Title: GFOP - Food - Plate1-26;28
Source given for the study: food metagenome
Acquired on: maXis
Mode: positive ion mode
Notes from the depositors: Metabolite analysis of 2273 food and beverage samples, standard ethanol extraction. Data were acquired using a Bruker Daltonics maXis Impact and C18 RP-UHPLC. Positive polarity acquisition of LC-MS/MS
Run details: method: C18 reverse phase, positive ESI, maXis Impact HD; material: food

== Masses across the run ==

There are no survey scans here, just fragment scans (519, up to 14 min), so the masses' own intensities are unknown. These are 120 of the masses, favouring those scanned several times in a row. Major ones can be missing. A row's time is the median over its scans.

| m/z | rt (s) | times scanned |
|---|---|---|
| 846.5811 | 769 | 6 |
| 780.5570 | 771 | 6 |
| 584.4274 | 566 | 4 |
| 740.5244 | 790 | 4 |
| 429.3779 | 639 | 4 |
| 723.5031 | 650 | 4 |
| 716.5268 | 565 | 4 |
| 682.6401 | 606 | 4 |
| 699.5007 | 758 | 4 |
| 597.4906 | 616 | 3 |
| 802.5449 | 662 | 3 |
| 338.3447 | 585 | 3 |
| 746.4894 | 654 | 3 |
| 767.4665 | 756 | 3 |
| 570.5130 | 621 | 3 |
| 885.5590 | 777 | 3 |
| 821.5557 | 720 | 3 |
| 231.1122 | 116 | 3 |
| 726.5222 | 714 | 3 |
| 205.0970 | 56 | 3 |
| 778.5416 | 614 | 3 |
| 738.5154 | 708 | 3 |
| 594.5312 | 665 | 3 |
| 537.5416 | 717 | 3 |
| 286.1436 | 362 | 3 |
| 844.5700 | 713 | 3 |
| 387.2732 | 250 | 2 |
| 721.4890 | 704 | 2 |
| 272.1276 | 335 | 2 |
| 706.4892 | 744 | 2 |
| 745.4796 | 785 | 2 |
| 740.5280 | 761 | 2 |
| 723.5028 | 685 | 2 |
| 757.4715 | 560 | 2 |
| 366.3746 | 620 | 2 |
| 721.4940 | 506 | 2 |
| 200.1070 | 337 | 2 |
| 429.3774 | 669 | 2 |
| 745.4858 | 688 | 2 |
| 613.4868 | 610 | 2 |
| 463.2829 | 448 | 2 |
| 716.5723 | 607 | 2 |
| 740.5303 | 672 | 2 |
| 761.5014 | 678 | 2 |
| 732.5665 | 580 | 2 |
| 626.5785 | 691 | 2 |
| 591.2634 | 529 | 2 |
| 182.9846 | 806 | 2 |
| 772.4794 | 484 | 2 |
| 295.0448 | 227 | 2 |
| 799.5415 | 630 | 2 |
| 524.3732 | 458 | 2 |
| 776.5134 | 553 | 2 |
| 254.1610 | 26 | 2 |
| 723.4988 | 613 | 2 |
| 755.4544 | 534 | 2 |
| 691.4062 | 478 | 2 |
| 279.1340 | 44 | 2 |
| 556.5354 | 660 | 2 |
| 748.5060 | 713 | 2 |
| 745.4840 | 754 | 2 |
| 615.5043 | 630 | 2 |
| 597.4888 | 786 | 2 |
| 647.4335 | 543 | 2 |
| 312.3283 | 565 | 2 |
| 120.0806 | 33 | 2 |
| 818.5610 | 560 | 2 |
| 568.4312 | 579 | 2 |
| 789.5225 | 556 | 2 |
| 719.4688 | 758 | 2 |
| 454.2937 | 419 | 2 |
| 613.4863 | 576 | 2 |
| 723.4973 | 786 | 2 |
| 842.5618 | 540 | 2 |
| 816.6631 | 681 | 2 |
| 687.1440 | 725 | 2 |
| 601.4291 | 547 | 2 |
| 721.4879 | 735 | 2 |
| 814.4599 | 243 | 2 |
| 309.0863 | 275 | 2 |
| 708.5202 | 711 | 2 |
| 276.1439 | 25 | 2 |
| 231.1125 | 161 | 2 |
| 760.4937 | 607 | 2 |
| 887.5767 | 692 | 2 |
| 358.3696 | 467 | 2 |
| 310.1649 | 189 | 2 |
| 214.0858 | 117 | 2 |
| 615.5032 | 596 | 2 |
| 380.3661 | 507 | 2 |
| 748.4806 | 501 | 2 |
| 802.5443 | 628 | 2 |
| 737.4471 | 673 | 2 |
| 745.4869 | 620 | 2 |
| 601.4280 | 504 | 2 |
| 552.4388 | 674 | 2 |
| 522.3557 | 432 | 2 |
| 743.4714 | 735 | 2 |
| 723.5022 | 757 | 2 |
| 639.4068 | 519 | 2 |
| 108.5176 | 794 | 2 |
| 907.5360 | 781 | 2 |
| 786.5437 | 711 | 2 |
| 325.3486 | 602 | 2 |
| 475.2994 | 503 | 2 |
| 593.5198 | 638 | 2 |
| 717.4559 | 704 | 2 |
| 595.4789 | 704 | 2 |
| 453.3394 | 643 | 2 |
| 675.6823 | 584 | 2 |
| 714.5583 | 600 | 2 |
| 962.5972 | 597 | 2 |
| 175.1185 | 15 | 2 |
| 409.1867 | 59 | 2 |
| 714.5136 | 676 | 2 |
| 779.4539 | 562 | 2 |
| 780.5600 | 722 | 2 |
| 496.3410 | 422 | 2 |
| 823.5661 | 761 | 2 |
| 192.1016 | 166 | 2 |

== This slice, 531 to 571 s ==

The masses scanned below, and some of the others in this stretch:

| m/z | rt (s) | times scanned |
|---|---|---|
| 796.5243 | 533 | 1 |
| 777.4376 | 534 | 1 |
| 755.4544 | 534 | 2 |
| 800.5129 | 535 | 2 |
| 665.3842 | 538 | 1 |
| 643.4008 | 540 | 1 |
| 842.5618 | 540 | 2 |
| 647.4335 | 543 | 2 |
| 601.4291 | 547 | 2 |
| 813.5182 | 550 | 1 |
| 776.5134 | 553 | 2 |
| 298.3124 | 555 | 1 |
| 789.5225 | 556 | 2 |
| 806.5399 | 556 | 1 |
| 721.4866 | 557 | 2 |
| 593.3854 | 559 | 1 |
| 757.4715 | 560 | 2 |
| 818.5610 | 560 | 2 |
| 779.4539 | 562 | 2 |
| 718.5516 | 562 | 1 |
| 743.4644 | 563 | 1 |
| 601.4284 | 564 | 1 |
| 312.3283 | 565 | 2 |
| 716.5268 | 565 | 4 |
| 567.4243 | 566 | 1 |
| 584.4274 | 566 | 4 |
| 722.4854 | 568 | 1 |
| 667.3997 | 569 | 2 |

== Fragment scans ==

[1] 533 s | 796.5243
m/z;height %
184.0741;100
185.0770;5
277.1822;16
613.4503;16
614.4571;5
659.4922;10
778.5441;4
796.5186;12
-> Tentative composition C42H80KNO8P+.
Peak assignments: 796.5186: C42H80KNO8P+ (precursor); 277.1822: C20H23N+•

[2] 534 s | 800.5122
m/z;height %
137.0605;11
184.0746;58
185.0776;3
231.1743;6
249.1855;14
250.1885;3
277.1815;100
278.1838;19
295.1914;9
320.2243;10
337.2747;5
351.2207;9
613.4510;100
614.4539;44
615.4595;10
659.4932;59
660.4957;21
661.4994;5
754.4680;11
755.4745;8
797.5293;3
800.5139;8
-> Neutral losses: C2H6O to 754.4680, C2H8NO4P to 659.4932. No formula scored well. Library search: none.

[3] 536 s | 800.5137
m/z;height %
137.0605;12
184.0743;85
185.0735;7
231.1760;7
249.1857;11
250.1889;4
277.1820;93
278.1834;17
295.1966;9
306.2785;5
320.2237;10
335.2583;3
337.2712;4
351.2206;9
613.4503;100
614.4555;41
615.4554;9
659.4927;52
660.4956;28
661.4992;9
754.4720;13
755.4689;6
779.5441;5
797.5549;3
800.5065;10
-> Tentative composition C44H76NNaO8P+. This spectrum alone may not be enough to confirm it.
Peak assignments: 754.4720: C42H70NNaO7P+; 277.1820: C20H23N+•; 249.1857: C16H25O2+; 137.0605: C8H9O2+

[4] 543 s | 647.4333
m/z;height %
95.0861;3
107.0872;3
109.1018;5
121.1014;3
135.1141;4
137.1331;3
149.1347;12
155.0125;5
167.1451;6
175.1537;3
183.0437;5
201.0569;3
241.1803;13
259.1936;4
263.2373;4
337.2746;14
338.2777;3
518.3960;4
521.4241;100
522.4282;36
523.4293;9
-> C34H64O9P+; most likely C34H63O9P as [M+H]+. No structure assigned.

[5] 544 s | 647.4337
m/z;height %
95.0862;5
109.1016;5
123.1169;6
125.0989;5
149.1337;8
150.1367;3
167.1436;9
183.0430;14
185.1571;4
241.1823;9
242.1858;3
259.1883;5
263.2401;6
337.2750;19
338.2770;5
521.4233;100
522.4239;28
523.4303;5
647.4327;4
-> C34H64O9P+; most likely C34H63O9P as [M+H]+. No structure assigned.
Peak assignments: 647.4327: C34H64O9P+ (precursor); 521.4233: C32H57O5+; 337.2750: C21H37O3+; 259.1883: C14H27O4+; 183.0430: C12H7O2+; 167.1436: C11H19O+; 123.1169: C9H15+; 109.1016: C8H13+; 95.0862: C7H11+
Structure candidates for C34H63O9P [M+H]+, most likely first: CCCCCC=CCC=CCCCCCCCC(=O)OC(COC(=O)CCCCCCCCCCO)COP(=O)(O)OCC (in silico) 0.11; CCCCCC=CCC=CCCCCCCCC(=O)OCC(COP(=O)(O)OCC)OC(=O)CCCCCCCCCCO (in silico) 0.05; something else 0.84

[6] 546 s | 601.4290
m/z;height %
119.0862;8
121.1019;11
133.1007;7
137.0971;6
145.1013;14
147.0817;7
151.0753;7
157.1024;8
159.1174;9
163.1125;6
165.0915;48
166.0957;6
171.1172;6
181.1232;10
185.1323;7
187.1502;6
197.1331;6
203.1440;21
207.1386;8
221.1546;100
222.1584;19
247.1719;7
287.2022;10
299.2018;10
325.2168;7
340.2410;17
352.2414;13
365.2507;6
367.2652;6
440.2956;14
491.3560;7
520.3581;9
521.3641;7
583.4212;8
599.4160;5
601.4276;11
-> Tentative composition C40H57O4+.
Peak assignments: 601.4276: C40H57O4+ (precursor); 521.3641: C34H49O4+; 367.2652: C25H35O2+; 352.2414: C24H32O2+•; 340.2410: C23H32O2+•; 325.2168: C22H29O2+; 299.2018: C20H27O2+; 287.2022: C19H27O2+; 221.1546: C14H21O2+; 207.1386: C13H19O2+; 203.1440: C14H19O+; 197.1331: C15H17+; 185.1323: C14H17+; 181.1232: C11H17O2+; 171.1172: C13H15+; 165.0915: C10H13O2+; 163.1125: C11H15O+; 159.1174: C12H15+; 151.0753: C9H11O2+; 145.1013: C11H13+; 137.0971: C9H13O+; 133.1007: C10H13+; 121.1019: C9H13+; 119.0862: C9H11+

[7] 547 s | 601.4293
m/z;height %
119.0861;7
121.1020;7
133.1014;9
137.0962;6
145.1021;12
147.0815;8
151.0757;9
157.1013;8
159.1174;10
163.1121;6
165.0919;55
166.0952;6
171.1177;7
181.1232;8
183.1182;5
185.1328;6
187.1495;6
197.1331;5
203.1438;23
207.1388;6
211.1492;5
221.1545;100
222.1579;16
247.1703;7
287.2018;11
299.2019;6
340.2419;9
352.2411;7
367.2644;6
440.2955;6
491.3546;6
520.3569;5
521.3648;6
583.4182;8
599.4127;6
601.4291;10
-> Tentative composition C40H57O4+.
Peak assignments: 601.4291: C40H57O4+ (precursor); 583.4182: C40H55O3+; 521.3648: C34H49O4+; 491.3546: C33H47O3+; 367.2644: C25H35O2+; 299.2019: C20H27O2+; 287.2018: C19H27O2+; 247.1703: C16H23O2+; 221.1545: C14H21O2+; 211.1492: C16H19+; 207.1388: C13H19O2+; 203.1438: C14H19O+; 197.1331: C15H17+; 185.1328: C14H17+; 181.1232: C11H17O2+; 171.1177: C13H15+; 165.0919: C10H13O2+; 163.1121: C11H15O+; 159.1174: C12H15+; 157.1013: C12H13+; 151.0757: C9H11O2+; 145.1021: C11H13+; 137.0962: C9H13O+; 133.1014: C10H13+; 121.1020: C9H13+; 119.0861: C9H11+

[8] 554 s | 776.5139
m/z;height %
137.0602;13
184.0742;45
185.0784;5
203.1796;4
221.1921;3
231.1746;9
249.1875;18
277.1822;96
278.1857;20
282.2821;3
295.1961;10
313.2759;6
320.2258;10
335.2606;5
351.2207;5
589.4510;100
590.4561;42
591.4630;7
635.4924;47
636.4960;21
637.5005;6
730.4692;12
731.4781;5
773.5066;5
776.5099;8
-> Tentative composition C40H75NO11P+.
Peak assignments: 776.5099: C40H75NO11P+ (precursor); 730.4692: C38H69NO10P+; 591.4630: C36H63O6+; 277.1822: C20H23N+•; 231.1746: C16H23O+; 137.0602: C8H9O2+

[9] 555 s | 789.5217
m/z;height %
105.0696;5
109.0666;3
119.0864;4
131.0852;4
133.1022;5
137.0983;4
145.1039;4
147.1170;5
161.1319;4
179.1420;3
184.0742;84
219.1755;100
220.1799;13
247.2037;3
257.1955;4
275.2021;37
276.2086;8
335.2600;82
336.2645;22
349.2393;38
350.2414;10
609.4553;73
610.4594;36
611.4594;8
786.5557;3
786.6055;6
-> Neutral losses: C6H12O6 to 609.4553. Fragments with one fitting formula: 133.1022 C10H13+. No formula scored well. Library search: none.

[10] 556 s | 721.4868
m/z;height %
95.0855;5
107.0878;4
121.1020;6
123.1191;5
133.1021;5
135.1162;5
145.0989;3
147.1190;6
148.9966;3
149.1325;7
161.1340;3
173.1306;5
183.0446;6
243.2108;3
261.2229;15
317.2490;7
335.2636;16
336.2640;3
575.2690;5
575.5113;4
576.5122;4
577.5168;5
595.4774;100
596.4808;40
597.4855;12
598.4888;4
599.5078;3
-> Fragments with one fitting formula: 149.1325 C11H17+, 133.1021 C10H13+, 121.1020 C9H13+, 95.0855 C7H11+. No formula scored well. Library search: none.

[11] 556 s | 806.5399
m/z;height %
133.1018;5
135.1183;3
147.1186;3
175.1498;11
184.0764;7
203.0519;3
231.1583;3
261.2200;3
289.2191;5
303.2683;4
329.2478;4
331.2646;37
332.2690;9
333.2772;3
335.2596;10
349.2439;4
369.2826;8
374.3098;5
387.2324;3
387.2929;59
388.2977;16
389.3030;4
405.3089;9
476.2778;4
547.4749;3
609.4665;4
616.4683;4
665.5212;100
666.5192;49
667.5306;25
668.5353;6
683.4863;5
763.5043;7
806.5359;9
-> Tentative composition C45H77NO9P+.
Peak assignments: 806.5359: C45H77NO9P+ (precursor); 667.5306: C43H71O5+; 666.5192: C39H73NO5P+; 476.2778: C23H43NO7P+; 387.2929: C28H37N+•; 335.2596: C21H35O3+; 331.2646: C22H35O2+; 184.0764: C12H10NO+; 133.1018: C10H13+

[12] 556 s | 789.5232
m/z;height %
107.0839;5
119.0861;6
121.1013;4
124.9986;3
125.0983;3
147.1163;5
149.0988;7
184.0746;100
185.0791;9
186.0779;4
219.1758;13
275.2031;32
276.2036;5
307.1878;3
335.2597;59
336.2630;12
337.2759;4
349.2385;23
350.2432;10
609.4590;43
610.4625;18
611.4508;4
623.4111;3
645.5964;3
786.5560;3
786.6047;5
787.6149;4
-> Neutral losses: C6H12O6 to 609.4590. Fragments with one fitting formula: 119.0861 C9H11+. No formula scored well. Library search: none.

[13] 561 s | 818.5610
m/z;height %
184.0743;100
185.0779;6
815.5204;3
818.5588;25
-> Tentative composition C43H81NO11P+. This scan alone may not settle the call.

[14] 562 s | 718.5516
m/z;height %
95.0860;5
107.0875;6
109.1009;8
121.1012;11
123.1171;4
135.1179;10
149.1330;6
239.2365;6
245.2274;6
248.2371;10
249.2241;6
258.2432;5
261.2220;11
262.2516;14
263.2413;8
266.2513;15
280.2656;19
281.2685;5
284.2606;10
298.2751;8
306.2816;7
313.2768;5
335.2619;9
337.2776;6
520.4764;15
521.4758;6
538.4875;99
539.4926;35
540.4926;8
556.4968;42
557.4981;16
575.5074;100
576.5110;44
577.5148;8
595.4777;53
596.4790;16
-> C39H76NO10+; most likely C39H75NO10 as [M+H]+. No structure assigned. Likely class: Sphingolipids.
Peak assignments: 595.4777: C32H67O9+; 556.4968: C33H66NO5+; 298.2751: C18H36NO2+; 262.2516: C18H32N+; 261.2220: C18H29O+; 258.2432: C15H32NO2+; 248.2371: C17H30N+; 245.2274: C18H29+; 239.2365: C16H31O+; 149.1330: C11H17+; 135.1179: C10H15+; 123.1171: C9H15+; 121.1012: C9H13+; 109.1009: C8H13+; 95.0860: C7H11+

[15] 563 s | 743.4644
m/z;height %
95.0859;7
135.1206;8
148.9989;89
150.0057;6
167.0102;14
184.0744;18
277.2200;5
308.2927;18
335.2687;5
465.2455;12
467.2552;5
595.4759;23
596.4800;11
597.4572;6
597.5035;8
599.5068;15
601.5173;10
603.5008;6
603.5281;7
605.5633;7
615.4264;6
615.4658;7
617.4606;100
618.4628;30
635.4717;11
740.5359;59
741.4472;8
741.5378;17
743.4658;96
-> Tentative composition C43H68O8P+.

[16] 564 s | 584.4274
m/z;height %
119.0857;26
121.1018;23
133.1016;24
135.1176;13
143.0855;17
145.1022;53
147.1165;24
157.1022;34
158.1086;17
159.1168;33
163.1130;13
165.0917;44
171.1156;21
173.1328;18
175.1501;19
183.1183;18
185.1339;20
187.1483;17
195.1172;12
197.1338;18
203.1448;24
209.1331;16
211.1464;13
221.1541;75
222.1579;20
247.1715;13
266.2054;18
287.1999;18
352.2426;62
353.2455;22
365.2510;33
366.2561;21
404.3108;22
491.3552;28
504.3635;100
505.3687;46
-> Fragments with one fitting formula: 173.1328 C13H17+, 159.1168 C12H15+, 157.1022 C12H13+, 147.1165 C11H15+, 145.1022 C11H13+, 143.0855 C11H11+, 135.1176 C10H15+, 133.1016 C10H13+, 121.1018 C9H13+, 119.0857 C9H11+. No formula scored well. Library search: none.

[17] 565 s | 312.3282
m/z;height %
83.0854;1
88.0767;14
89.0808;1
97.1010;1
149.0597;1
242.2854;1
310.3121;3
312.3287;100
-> Fragments with one fitting formula: 88.0767 C4H10NO+. Formula candidates: C20H42NO+ 0.49. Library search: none.

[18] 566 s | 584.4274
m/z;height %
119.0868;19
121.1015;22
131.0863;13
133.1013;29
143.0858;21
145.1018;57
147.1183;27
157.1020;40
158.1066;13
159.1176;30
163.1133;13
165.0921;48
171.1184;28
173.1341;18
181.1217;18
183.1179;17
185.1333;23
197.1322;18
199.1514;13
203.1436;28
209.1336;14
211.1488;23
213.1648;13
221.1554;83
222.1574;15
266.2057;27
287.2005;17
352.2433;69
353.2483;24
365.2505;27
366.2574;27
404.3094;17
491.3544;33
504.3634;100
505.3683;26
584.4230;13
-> Fragments with one fitting formula: 165.0921 C10H13O2+, 159.1176 C12H15+, 157.1020 C12H13+, 145.1018 C11H13+, 143.0858 C11H11+, 133.1013 C10H13+, 131.0863 C10H11+, 121.1015 C9H13+. No formula scored well. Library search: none.

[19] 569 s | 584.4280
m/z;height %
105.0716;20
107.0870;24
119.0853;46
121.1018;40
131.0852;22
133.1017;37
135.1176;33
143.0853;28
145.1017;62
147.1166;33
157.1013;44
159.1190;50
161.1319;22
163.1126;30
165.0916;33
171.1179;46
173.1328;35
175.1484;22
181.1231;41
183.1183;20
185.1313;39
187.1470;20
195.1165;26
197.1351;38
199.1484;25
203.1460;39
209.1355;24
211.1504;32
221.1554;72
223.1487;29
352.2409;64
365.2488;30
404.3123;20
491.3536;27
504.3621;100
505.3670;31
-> Fragments with one fitting formula: 173.1328 C13H17+, 163.1126 C11H15O+, 161.1319 C12H17+, 157.1013 C12H13+, 147.1166 C11H15+, 145.1017 C11H13+, 143.0853 C11H11+, 135.1176 C10H15+, 133.1017 C10H13+, 131.0852 C10H11+, 121.1018 C9H13+, 119.0853 C9H11+. No formula scored well. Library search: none.

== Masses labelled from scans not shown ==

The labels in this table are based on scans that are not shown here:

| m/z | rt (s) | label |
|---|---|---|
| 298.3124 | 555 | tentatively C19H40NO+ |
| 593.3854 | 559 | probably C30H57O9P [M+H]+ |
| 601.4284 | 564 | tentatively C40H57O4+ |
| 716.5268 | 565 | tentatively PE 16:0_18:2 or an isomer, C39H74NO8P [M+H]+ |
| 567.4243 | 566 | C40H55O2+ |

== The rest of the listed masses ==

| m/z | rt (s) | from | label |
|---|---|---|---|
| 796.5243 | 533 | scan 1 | tentatively C42H80KNO8P+ |
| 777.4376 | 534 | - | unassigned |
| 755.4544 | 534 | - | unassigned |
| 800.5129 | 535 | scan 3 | tentatively C44H76NNaO8P+ |
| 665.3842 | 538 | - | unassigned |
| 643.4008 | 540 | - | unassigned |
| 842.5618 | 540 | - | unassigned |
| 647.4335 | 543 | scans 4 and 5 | probably C34H63O9P [M+H]+ |
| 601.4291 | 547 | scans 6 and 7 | tentatively C40H57O4+ |
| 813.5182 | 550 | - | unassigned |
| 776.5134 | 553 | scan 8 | tentatively C40H75NO11P+ |
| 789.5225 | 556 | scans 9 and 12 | unassigned |
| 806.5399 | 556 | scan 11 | tentatively C45H77NO9P+ |
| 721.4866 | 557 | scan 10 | unassigned |
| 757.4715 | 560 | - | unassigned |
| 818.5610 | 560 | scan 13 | tentatively C43H81NO11P+ |
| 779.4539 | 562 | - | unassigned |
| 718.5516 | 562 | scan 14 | probably C39H75NO10 [M+H]+ |
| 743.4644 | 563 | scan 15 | tentatively C43H68O8P+ |
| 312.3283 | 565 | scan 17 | unassigned |
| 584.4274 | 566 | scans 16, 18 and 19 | unassigned |
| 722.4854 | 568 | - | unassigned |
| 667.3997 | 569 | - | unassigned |